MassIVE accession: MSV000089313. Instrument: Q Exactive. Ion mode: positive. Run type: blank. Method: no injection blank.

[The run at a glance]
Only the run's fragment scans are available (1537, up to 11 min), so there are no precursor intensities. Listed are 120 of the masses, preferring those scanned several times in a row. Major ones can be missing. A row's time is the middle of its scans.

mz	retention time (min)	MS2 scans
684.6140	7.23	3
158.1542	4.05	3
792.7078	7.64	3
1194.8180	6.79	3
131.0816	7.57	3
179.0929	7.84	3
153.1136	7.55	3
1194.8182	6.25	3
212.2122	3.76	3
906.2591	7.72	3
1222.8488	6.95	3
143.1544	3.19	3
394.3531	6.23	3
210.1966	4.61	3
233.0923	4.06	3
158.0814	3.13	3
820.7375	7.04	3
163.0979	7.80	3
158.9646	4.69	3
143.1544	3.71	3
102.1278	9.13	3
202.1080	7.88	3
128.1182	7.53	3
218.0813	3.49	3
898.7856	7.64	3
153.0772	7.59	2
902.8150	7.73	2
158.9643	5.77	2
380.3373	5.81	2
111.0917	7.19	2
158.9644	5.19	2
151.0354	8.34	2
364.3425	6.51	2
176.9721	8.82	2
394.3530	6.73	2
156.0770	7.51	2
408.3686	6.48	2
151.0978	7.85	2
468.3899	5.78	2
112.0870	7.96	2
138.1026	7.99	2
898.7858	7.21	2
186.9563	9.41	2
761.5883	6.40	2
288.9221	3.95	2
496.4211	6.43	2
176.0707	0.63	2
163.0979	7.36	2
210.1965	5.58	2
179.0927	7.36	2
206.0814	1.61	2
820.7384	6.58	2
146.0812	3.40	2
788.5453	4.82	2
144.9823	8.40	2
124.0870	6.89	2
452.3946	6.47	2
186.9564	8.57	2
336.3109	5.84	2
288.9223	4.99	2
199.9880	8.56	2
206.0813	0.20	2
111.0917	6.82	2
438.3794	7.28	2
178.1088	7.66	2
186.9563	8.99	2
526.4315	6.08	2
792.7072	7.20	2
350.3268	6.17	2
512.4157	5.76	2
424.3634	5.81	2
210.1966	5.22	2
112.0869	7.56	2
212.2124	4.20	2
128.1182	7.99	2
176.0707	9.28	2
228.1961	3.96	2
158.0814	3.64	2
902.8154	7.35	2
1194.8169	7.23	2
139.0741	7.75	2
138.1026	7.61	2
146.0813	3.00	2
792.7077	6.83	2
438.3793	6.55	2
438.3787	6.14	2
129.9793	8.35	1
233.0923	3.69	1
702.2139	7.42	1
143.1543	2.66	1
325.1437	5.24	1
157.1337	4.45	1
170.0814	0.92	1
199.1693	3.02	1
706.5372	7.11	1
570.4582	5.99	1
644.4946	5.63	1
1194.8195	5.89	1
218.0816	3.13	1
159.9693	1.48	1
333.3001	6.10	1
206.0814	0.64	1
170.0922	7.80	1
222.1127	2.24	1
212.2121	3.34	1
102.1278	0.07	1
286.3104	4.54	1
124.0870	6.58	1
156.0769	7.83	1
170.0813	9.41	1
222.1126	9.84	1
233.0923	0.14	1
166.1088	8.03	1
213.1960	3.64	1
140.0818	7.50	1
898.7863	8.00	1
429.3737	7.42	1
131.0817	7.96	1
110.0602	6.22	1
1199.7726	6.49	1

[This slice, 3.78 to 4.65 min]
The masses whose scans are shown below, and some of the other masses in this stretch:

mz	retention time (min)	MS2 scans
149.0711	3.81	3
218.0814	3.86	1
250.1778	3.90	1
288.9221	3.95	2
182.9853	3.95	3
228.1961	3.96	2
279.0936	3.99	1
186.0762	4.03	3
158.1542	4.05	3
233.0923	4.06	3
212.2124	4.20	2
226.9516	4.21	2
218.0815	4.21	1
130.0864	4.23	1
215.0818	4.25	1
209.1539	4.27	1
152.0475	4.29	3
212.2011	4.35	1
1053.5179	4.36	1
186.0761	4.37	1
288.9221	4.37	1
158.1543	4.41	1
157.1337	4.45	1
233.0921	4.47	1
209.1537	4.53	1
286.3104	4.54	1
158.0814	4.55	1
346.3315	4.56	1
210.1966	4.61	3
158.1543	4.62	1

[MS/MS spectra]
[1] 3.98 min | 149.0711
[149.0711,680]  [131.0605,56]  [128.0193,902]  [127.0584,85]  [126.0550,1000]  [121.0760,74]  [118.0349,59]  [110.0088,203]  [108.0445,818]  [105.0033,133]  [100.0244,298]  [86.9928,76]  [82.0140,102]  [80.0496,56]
Ion formula C8H9N2O+; adduct and structure open. Much of the strong signal is not assigned to this ion.

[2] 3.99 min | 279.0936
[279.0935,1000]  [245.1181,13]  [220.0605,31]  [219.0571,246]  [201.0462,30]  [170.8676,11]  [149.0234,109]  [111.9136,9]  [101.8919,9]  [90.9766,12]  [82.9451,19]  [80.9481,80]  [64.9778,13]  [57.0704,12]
Tentative composition C18H16OP+. This scan alone may not settle the call.

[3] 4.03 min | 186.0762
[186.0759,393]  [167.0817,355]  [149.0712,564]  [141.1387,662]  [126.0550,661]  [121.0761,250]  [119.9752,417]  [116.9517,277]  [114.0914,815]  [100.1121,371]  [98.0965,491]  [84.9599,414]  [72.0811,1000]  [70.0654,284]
Tentative composition C8H12NO4+. Much of the strong signal is not assigned to this ion.

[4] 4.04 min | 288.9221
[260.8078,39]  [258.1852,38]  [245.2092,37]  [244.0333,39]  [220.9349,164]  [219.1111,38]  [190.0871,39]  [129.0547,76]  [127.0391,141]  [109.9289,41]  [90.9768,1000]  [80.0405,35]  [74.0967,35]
Likely inorganic or metal-containing ion. Estimated probability 0.80.

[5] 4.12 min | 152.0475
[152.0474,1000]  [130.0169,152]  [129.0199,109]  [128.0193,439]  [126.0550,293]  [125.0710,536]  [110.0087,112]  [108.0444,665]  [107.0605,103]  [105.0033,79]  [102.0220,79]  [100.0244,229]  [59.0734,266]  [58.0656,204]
Fragments with one fitting formula: 58.0656 C3H8N+. No confident formula. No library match.

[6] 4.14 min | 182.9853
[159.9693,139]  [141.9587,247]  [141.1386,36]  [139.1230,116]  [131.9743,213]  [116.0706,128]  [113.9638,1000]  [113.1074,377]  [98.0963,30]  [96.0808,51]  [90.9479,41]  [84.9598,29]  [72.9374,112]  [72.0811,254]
Likely inorganic or metal-containing ion. Estimated probability 0.80.

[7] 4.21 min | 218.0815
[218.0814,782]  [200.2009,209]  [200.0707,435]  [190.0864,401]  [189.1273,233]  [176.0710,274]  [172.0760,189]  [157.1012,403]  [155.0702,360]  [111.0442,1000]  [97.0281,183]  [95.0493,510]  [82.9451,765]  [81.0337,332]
Tentative composition C12H12NO3+. This scan alone may not settle the call.

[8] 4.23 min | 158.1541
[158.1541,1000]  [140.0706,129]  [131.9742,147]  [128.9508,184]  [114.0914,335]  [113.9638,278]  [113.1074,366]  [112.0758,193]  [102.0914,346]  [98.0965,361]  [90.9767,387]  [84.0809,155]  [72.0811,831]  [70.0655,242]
C9H20NO+; most likely C9H19NO as [M+H]+. No structure assigned.

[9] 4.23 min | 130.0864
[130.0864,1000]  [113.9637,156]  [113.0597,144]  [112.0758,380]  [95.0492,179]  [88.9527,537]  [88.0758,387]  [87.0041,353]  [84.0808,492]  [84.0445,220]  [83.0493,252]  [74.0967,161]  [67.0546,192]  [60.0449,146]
C6H12NO2+; most likely C6H11NO2 as [M+H]+. No structure assigned. Estimated probability 0.79.
Peak formulas, by exact mass: 60.0449: C2H6NO+ (C4H6O lost); 67.0546: C5H7+ (CH5NO2 lost); 74.0967: C4H12N+ (C2O2 lost); 83.0493: C5H7O+ (CH5NO lost); 84.0445: C4H6NO+ (C2H6O lost); 84.0808: C5H10N+ (CH2O2 lost); 88.0758: C4H10NO+ (C2H2O lost); 95.0492: C6H7O+ (H2O + NH3 lost); 112.0758: C6H10NO+ (H2O lost); 113.0597: C6H9O2+ (NH3 lost); 130.0864: C6H12NO2+ (precursor)

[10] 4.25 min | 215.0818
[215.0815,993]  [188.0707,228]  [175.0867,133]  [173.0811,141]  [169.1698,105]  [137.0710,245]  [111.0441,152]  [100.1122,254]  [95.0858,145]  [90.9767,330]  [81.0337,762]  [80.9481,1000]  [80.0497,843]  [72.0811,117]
Ion formula C12H11N2O2+; adduct and structure open. This scan alone may not settle the call.

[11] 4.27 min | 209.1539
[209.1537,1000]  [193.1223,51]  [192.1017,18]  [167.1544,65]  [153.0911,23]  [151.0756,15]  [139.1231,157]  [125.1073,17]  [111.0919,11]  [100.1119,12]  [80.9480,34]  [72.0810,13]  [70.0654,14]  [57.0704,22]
Tentative composition C13H21O2+.

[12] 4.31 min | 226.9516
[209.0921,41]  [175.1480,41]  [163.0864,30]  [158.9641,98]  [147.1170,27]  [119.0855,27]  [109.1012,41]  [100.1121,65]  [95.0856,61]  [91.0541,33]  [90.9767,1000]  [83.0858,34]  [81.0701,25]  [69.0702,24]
Likely salt cluster ion. Estimated probability 0.97.

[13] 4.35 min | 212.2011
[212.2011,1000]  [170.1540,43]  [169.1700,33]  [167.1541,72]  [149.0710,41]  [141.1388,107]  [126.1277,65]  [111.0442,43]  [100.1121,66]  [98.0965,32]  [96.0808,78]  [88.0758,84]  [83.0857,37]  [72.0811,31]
Tentative composition C13H26NO+. Estimated probability 0.90.
Peak formulas, by exact mass: 72.0811: C4H10N+; 83.0857: C6H11+; 88.0758: C4H10NO+; 96.0808: C6H10N+; 98.0965: C6H12N+; 100.1121: C6H14N+; 126.1277: C8H16N+ (C5H10O lost); 170.1540: C10H20NO+ (C3H6 lost); 212.2011: C13H26NO+ (precursor)

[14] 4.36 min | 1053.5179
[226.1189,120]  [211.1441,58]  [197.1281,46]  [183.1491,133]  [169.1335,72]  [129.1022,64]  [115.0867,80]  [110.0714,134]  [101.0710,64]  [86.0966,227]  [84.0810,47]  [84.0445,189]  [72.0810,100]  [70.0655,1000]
Fragments with one fitting formula: 169.1335 C9H17N2O+, 129.1022 C6H13N2O+, 115.0867 C5H11N2O+, 110.0714 C5H8N3+, 101.0710 C4H9N2O+, 86.0966 C5H12N+, 84.0445 C4H6NO+, 72.0810 C4H10N+, 70.0655 C4H8N+. Possible markers: 86.0966 (leucine or isoleucine immonium), 84.0445 (glutamate or glutamine fragment), 70.0655 (proline immonium). No confident formula. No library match.

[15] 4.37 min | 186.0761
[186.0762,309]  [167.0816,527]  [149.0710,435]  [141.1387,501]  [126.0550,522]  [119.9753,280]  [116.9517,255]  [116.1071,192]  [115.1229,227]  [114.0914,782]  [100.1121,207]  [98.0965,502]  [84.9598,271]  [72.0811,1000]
Tentative composition C8H12NO4+.

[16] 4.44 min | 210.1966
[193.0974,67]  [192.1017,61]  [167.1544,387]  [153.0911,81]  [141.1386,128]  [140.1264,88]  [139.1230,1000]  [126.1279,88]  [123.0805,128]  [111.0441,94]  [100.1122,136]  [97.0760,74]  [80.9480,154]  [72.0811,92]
Tentative composition C12H24N3+. Estimated probability 0.89.
Peak formulas, by exact mass: 72.0811: C4H10N+; 97.0760: C5H9N2+; 100.1122: C6H14N+; 126.1279: C8H16N+ (C4H8N2 lost); 139.1230: C8H15N2+ (C4H9N lost); 141.1386: C8H17N2+ (C4H7N lost); 167.1544: C10H19N2+ (C2H5N lost)

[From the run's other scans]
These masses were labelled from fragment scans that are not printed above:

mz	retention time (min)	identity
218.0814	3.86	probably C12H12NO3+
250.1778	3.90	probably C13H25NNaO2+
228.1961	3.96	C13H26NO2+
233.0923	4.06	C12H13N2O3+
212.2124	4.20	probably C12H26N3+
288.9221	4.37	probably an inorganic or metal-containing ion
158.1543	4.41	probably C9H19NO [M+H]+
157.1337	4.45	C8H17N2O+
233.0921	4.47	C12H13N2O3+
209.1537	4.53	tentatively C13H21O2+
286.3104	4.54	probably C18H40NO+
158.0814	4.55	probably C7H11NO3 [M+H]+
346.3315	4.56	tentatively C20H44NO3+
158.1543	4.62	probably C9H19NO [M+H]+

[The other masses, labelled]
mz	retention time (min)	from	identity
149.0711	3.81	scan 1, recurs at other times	probably C8H9N2O+ (the spectrum may be mixed) (perhaps background, or a peak's tail)
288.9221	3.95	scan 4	probably an inorganic or metal-containing ion
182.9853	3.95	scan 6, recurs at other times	probably an inorganic or metal-containing ion (perhaps background, or a peak's tail)
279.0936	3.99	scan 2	tentatively C18H16OP+
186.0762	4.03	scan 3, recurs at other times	tentatively C8H12NO4+ (the spectrum may be mixed) (perhaps background, or a peak's tail)
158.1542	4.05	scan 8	probably C9H19NO [M+H]+
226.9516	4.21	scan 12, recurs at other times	probably a salt cluster ion (perhaps background, or a peak's tail)
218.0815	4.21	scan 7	tentatively C12H12NO3+
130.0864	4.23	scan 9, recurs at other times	probably C6H11NO2 [M+H]+ (perhaps background, or a peak's tail)
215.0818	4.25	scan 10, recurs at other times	probably C12H11N2O2+ (perhaps background, or a peak's tail)
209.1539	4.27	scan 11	tentatively C13H21O2+
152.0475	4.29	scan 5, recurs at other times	unassigned (perhaps background, or a peak's tail)
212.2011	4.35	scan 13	tentatively C13H26NO+
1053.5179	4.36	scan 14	unassigned
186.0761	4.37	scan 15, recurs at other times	tentatively C8H12NO4+ (perhaps background, or a peak's tail)
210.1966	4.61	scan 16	tentatively C12H24N3+